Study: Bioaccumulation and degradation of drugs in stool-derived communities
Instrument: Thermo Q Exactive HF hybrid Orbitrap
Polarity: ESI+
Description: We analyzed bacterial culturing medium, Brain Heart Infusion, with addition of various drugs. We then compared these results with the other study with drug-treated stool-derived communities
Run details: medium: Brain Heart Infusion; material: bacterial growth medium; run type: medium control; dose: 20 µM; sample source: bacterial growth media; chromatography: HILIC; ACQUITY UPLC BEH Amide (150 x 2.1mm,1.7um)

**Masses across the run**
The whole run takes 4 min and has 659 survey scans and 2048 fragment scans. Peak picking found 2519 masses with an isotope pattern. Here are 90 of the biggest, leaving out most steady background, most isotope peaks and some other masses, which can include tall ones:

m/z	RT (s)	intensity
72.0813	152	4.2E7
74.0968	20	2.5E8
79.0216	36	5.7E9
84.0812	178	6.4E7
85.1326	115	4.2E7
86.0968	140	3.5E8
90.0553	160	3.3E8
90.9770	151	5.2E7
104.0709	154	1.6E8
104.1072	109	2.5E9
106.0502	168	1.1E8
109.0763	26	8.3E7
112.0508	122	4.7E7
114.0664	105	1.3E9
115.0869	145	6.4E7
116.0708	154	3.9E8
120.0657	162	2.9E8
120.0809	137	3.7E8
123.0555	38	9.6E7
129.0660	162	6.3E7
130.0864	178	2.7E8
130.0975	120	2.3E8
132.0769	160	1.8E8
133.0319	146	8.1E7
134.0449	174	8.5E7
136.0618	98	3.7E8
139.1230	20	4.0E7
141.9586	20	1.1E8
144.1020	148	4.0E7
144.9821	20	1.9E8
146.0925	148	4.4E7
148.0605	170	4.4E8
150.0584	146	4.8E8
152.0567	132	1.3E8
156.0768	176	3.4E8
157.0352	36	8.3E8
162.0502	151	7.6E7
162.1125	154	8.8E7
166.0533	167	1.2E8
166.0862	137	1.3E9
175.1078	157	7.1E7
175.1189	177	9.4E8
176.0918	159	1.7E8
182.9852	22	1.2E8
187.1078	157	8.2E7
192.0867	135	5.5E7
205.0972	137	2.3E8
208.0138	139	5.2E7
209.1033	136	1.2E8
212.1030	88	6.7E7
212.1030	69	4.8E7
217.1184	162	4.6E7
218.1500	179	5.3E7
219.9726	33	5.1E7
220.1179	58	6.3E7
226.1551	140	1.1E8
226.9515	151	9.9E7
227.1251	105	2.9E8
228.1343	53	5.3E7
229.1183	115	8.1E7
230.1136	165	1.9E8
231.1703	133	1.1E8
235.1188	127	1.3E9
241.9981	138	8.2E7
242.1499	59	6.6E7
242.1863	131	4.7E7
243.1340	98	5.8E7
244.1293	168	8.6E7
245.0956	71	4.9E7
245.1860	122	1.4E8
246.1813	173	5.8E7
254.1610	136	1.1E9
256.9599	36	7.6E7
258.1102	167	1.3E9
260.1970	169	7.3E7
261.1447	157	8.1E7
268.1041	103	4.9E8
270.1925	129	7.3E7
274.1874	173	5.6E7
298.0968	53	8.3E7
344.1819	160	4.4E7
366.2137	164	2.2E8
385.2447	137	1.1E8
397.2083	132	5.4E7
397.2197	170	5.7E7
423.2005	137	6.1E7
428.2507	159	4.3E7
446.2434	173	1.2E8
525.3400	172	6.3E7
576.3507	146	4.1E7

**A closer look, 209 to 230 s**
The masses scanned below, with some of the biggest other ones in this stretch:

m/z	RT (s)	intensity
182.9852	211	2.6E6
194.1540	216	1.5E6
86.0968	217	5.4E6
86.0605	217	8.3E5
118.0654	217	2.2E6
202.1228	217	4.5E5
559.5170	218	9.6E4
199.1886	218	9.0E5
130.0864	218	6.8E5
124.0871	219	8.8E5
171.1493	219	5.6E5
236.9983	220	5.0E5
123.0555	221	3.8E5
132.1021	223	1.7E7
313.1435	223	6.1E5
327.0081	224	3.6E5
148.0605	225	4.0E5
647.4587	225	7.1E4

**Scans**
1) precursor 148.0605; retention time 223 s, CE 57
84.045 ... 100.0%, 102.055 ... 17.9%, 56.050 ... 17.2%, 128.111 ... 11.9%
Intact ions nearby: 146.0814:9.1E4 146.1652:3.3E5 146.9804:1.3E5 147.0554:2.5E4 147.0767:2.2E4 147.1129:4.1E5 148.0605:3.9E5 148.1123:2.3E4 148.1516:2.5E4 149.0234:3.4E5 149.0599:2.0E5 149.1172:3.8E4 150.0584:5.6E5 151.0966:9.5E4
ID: C5H10NO4+; most likely C5H9NO4 as [M+H]+. No structure assigned. Likely class: Carboxylic acids and derivatives.
Peaks: 102.055 C4H8NO2+ loss of CH2O2 | 84.045 C4H6NO+ loss of CH2O2 + H2O | 56.050 C3H6N+ loss of C2H4O4
Candidates for C5H9NO4 [M+H]+, with the chance of each: glutamic acid, NC(CCC(=O)O)C(=O)O (0.47) | 4-Hydroxyglutamate semialdehyde, NC(CC(O)C=O)C(=O)O (0.04) | none of these (0.49)

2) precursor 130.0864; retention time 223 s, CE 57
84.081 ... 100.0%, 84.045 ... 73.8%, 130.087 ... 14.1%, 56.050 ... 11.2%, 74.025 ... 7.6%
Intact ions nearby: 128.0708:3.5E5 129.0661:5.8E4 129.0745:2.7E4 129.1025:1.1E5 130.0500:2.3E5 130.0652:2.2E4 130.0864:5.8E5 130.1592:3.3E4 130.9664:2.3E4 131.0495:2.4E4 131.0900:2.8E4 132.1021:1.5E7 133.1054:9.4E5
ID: Tentatively Pipecolic acid, O=C(O)C1CCCCN1 (C6H11NO2, [M+H]+). Likely class: Carboxylic acids and derivatives.
Peaks: 130.087 precursor | 84.081 C5H10N+ loss of CH2O2 | 84.045 C4H6NO+ loss of C2H6O | 56.050 C3H6N+ loss of C3H6O2
Candidates for C6H11NO2 [M+H]+, with the chance of each: Pipecolic acid, O=C(O)C1CCCCN1 (0.70) | none of these (0.30)

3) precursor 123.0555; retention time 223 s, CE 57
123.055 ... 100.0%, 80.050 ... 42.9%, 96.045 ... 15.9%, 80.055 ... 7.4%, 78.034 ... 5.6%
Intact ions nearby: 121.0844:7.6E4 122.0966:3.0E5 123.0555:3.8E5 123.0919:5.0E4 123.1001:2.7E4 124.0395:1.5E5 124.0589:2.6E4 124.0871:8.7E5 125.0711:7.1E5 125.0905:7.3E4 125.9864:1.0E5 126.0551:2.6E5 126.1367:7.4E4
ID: Tentatively Nicotinamide, NC(=O)c1cccnc1 or a related isomer (C6H6N2O, [M+H]+).
Peaks: 123.055 precursor | 96.045 C5H6NO+ loss of HCN | 80.050 C5H6N+ loss of HNCO | 78.034 C5H4N+ loss of CH3NO
Candidates for C6H6N2O [M+H]+, with the chance of each: Nicotinamide, NC(=O)c1cccnc1 (0.48) | Isonicotinamide, NC(=O)c1ccncc1 (0.23) | none of these (0.29)

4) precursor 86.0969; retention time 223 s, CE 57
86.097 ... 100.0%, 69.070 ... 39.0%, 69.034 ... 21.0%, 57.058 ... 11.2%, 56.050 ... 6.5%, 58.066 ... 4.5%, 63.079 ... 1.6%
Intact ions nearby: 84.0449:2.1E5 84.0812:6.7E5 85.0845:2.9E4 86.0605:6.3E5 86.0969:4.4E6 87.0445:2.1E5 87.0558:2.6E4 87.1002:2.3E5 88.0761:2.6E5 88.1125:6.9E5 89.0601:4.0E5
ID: C5H12N+; most likely C5H11N as [M+H]+. No structure assigned.
Peaks: 86.097 precursor | 69.070 C5H9+ loss of NH3 | 58.066 C3H8N+ loss of C2H4 | 56.050 C3H6N+ loss of C2H6
Candidates for C5H11N [M+H]+, with the chance of each: pentan-2-imine, CCCC(C)=N (0.15) | Piperidine, C1CCNCC1 (0.10) | none of these (0.75)

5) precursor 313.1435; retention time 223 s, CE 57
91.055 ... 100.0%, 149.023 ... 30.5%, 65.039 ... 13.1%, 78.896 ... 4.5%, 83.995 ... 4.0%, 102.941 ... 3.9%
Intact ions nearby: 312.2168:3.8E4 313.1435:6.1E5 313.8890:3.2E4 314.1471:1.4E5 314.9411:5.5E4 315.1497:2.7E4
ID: Likely Benzyl butyl phthalate, CCCCOC(=O)c1ccccc1C(=O)OCc1ccccc1 or a close isomer (C19H20O4, [M+H]+). Likely class: Benzene and substituted derivatives.
Peaks: 149.023 C8H5O3+ loss of C11H16O | 91.055 C7H7+ | 65.039 C5H5+

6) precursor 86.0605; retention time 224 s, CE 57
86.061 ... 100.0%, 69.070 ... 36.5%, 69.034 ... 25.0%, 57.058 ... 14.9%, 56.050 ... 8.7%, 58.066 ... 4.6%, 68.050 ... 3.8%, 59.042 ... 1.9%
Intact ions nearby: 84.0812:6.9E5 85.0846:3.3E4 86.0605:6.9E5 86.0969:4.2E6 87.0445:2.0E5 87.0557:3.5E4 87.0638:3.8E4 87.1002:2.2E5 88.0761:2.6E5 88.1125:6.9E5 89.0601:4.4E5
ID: C4H8NO+; most likely C4H7NO as [M+H]+. No structure assigned. The spectrum may be mixed.
Peaks: 86.061 precursor | 69.034 C4H5O+ loss of NH3 | 68.050 C4H6N+ loss of H2O | 58.066 C3H8N+ loss of CO | 56.050 C3H6N+ loss of CH2O
Candidates, with the chance of each: 2-Pyrrolidinone, OC1=NCCC1 as [M+H]+ (0.12) | gamma-Aminobutyric acid, NCCCC(=O)O as [M+H-H2O]+ (0.04) | none of these (0.84)

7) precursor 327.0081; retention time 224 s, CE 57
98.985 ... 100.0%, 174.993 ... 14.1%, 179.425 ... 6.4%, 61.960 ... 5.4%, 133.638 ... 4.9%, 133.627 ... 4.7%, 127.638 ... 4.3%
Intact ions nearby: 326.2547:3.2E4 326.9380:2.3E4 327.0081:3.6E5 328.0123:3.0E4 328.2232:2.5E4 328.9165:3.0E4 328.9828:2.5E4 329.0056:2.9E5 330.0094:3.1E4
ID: Best ion formula, uncertain: C9H19Cl3O4P+. Likely class: Organic phosphoric acids and derivatives.
Candidates for C9H18Cl3O4P [M+H]+, with the chance of each: Tris(2-chloropropyl) phosphate, CC(Cl)COP(=O)(OCC(C)Cl)OCC(C)Cl (0.38) | Tris(1-chloro-2-propyl)phosphate, CC(CCl)OP(=O)(OC(C)CCl)OC(C)CCl (0.07) | none of these (0.55)

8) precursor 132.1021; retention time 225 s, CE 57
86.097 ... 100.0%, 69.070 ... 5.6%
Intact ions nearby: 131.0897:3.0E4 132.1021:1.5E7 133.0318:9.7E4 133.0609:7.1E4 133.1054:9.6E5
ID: C6H14NO2+; most likely C6H13NO2 as [M+H]+. No structure assigned. Likely class: Carboxylic acids and derivatives.
Peaks: 86.097 C5H12N+ loss of CH2O2 | 69.070 C5H9+ loss of CH5NO2

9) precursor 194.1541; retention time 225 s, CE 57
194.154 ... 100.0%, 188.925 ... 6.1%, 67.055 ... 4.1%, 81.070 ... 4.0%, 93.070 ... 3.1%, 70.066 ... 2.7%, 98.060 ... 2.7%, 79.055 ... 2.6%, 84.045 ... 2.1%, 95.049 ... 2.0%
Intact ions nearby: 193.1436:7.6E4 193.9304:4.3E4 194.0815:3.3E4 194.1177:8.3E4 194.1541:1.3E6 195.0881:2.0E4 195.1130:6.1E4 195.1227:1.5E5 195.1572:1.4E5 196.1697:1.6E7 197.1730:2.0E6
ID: The ion is C12H20NO+.
Peaks: 194.154 precursor | 98.060 C5H8NO+ loss of C7H12 | 95.049 C6H7O+ loss of C6H13N | 93.070 C7H9+ loss of C5H11NO | 84.045 C4H6NO+ loss of C8H14 | 81.070 C6H9+ loss of C6H11NO | 79.055 C6H7+ loss of C6H13NO | 70.066 C4H8N+ loss of C8H12O | 67.055 C5H7+ loss of C7H13NO

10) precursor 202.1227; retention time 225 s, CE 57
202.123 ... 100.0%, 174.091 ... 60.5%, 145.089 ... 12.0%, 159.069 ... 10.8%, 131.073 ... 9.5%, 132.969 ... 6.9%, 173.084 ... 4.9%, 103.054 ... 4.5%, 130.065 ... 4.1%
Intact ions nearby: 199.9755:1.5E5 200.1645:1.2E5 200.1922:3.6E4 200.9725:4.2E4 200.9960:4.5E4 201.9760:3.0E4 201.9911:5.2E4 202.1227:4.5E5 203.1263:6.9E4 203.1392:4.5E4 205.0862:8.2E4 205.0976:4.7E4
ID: Tentatively 6-ethoxy-2,4-dimethylquinoline, CCOc1ccc2nc(C)cc(C)c2c1 (C13H15NO, [M+H]+).
Peaks: 202.123 precursor | 174.091 C11H12NO+ loss of C2H4 | 159.069 C10H9NO+• | 145.089 C10H11N+• | 131.073 C9H9N+• | 130.065 C9H8N+ loss of C4H8O | 103.054 C8H7+ loss of C5H9NO
Candidates for C13H15NO [M+H]+, with the chance of each: 6-ethoxy-2,4-dimethylquinoline, CCOc1ccc2nc(C)cc(C)c2c1 (0.66) | none of these (0.34)

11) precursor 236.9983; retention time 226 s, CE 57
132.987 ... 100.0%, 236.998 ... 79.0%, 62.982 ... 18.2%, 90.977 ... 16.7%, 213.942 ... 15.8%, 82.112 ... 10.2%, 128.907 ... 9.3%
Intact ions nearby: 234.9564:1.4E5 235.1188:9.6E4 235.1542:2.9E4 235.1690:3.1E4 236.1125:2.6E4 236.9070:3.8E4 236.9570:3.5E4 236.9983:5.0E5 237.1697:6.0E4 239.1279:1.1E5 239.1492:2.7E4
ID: Reads as inorganic or metal-containing ion.

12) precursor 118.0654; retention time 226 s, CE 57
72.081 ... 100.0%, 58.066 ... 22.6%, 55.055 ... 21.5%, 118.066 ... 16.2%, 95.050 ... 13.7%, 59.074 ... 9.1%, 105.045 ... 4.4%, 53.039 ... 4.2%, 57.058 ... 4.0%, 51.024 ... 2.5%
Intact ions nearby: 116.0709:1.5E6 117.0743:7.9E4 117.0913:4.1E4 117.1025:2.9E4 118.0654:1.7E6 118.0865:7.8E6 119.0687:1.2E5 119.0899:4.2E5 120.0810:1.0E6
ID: The ion is C8H8N+. Some main peaks are unassigned, so the spectrum may be mixed. The spectrum may be mixed.

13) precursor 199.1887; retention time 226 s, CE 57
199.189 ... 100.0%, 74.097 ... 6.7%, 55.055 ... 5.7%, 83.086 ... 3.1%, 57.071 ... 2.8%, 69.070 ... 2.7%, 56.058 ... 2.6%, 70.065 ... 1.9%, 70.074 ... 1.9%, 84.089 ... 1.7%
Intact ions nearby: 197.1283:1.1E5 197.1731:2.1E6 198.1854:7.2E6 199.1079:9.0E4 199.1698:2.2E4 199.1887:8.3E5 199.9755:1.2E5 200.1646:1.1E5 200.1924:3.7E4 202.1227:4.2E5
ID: [M+H]+ of C12H23NO, probably Azacyclotridecan-2-one, O=C1CCCCCCCCCCCN1. What was isolated is the M+1 isotope of that ion.

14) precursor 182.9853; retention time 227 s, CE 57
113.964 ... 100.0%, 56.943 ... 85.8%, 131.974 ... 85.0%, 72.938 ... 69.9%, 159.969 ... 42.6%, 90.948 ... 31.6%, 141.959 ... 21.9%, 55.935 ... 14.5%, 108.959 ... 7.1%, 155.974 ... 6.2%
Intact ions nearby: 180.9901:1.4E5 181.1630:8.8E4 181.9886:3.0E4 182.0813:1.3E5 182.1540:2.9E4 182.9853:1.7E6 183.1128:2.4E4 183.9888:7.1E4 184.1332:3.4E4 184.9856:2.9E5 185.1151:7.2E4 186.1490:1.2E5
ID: Reads as inorganic or metal-containing ion.

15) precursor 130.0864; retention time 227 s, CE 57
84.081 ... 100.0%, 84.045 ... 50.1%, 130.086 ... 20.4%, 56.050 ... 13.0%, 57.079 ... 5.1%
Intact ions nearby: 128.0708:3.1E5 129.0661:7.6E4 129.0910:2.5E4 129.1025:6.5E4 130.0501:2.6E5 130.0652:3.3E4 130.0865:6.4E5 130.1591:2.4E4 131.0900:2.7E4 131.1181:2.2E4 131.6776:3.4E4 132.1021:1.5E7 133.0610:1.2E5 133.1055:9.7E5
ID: Tentatively Pipecolic acid, O=C(O)C1CCCCN1 (C6H11NO2, [M+H]+). Likely class: Carboxylic acids and derivatives.
Peaks: 130.086 precursor | 84.081 C5H10N+ loss of CH2O2 | 84.045 C4H6NO+ loss of C2H6O | 56.050 C3H6N+ loss of C3H6O2
Candidates for C6H11NO2 [M+H]+, with the chance of each: Pipecolic acid, O=C(O)C1CCCCN1 (0.70) | none of these (0.30)

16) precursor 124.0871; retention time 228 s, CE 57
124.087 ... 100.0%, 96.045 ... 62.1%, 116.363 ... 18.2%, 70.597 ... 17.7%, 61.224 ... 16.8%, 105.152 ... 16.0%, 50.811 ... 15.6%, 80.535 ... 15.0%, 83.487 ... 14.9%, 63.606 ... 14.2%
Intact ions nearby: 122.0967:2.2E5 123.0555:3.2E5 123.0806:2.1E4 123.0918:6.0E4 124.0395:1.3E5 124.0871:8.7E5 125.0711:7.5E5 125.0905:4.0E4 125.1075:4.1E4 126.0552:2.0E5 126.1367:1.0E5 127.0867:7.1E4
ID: The ion is C6H10N3+. A better scan would help confirm this. Some main peaks are unassigned, so the spectrum may be mixed.

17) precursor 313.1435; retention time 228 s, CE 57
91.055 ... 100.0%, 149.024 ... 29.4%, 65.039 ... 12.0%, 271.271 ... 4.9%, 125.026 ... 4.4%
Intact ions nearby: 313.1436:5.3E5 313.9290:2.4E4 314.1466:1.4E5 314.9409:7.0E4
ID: Likely Benzyl butyl phthalate, CCCCOC(=O)c1ccccc1C(=O)OCc1ccccc1 or a close isomer (C19H20O4, [M+H]+). Likely class: Benzene and substituted derivatives.
Peaks: 149.024 C8H5O3+ loss of C11H16O | 91.055 C7H7+ | 65.039 C5H5+

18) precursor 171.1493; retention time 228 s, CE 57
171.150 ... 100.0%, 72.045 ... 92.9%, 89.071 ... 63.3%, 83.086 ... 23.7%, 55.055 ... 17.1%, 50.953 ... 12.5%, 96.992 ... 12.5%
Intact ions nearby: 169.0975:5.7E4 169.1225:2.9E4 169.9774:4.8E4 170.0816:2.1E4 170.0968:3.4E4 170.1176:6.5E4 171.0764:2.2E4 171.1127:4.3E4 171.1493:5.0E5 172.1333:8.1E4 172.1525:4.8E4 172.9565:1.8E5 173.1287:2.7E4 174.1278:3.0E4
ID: C9H19N2O+; most likely C9H18N2O as [M+H]+. No structure assigned.
Peaks: 171.150 precursor | 89.071 C3H9N2O+ loss of C6H10 | 83.086 C6H11+ loss of C3H8N2O | 72.045 C3H6NO+ loss of C6H13N | 55.055 C4H7+ loss of C5H12N2O
Candidates for C9H18N2O [M+H]+, with the chance of each: 3-Cyclohexyl-1,1-dimethylurea, CN(C)C(=O)NC1CCCCC1 (0.28) | none of these (0.72)

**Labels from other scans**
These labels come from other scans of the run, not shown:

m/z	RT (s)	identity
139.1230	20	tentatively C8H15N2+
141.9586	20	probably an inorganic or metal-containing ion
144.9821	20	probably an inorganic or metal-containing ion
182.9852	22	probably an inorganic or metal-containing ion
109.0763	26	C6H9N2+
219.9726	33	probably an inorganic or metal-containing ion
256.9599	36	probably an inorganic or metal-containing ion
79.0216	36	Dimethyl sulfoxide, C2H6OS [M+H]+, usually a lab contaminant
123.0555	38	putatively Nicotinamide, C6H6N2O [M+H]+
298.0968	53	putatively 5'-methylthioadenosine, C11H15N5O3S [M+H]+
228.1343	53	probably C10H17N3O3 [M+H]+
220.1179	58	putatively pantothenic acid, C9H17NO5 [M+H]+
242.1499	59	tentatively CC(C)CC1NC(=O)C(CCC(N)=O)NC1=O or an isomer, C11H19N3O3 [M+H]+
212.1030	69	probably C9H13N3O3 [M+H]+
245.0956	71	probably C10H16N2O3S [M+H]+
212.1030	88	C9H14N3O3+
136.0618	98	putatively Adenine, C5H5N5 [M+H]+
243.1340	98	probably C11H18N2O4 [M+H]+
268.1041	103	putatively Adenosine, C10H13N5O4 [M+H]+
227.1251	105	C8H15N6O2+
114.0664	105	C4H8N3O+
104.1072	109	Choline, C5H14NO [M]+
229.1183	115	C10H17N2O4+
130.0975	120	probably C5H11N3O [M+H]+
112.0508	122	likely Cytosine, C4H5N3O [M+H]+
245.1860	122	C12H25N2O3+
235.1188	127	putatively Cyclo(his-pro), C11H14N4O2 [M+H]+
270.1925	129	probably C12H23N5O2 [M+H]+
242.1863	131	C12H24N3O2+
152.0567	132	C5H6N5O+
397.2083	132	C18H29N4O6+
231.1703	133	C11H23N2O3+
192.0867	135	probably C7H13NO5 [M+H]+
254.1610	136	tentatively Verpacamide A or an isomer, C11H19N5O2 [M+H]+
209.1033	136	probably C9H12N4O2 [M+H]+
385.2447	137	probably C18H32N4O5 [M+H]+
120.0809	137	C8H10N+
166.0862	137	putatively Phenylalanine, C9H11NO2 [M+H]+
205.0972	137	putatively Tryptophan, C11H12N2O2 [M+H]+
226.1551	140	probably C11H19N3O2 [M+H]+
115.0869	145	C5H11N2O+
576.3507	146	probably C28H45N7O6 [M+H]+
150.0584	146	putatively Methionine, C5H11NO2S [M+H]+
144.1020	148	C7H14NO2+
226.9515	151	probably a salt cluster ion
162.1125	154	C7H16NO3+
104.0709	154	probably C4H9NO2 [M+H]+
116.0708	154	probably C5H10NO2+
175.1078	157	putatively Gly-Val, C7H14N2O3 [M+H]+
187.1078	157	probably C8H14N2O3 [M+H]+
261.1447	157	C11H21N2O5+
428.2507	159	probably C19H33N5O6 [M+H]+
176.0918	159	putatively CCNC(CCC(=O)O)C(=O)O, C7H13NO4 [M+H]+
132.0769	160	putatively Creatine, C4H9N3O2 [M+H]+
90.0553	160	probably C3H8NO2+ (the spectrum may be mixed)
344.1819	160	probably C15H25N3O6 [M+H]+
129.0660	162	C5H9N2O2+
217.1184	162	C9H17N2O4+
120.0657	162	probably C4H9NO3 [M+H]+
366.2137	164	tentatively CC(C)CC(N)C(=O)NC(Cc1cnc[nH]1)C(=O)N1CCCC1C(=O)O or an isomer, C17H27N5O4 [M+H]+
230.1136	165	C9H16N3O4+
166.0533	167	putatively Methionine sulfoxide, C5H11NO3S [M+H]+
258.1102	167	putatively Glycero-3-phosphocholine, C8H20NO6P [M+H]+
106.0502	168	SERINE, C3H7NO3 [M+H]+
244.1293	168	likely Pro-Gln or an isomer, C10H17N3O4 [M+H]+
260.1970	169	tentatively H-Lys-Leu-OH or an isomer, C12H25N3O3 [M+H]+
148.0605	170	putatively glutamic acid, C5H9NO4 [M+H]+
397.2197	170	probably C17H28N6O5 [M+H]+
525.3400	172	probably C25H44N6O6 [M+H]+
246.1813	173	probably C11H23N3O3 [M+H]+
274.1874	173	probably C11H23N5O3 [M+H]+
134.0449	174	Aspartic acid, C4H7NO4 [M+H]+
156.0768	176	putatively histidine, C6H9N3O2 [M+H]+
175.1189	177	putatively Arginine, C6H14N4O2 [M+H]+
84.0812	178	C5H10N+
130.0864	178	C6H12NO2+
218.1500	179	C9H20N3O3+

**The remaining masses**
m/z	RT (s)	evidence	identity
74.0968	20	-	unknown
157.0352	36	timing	probably [2M+H]+ of the molecule that gives 79.0216 (Dimethyl sulfoxide), usually a lab contaminant
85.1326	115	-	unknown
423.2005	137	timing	probably [M+K]+ of the molecule that gives 385.2447 (C18H32N4O5)
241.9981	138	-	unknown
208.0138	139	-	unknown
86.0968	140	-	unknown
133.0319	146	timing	probably [M+H-NH3]+ of the molecule that gives 150.0584 (putatively Methionine)
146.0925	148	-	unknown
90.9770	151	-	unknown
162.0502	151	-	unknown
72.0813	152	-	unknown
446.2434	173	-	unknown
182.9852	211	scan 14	probably an inorganic or metal-containing ion
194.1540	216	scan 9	C12H20NO+
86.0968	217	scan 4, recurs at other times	probably C5H11N [M+H]+ (perhaps background, or a peak's tail)
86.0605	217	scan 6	probably C4H7NO [M+H]+ (the spectrum may be mixed)
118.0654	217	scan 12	probably C8H8N+ (the spectrum may be mixed)
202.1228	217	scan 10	tentatively 6-ethoxy-2,4-dimethylquinoline, C13H15NO [M+H]+
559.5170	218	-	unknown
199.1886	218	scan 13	perhaps an isotope peak of C12H24NO+
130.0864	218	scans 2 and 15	tentatively Pipecolic acid, C6H11NO2 [M+H]+
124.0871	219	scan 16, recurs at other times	probably C6H10N3+ (the spectrum may be mixed) (perhaps background, or a peak's tail)
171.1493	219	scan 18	probably C9H18N2O [M+H]+
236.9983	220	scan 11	probably an inorganic or metal-containing ion
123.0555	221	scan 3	tentatively Nicotinamide or an isomer, C6H6N2O [M+H]+
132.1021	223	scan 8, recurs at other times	probably C6H13NO2 [M+H]+ (perhaps background, or a peak's tail)
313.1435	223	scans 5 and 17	likely Benzyl butyl phthalate or an isomer, C19H20O4 [M+H]+, usually a lab contaminant
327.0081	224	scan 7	tentatively C9H19Cl3O4P+
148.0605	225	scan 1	probably C5H9NO4 [M+H]+
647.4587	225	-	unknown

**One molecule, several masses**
- At 36 s, 2 masses probably come from one molecule, Dimethyl sulfoxide (C2H6OS), usually a lab contaminant: 79.0216 [M+H]+ and 157.0352 [2M+H]+.
- At 137 s, 2 masses probably come from one molecule, C18H32N4O5: 385.2447 [M+H]+ and 423.2005 [M+K]+.
- At 146 s, 2 masses probably come from one molecule, putatively Methionine (C5H11NO2S): 150.0584 [M+H]+ and 133.0319 [M+H-NH3]+.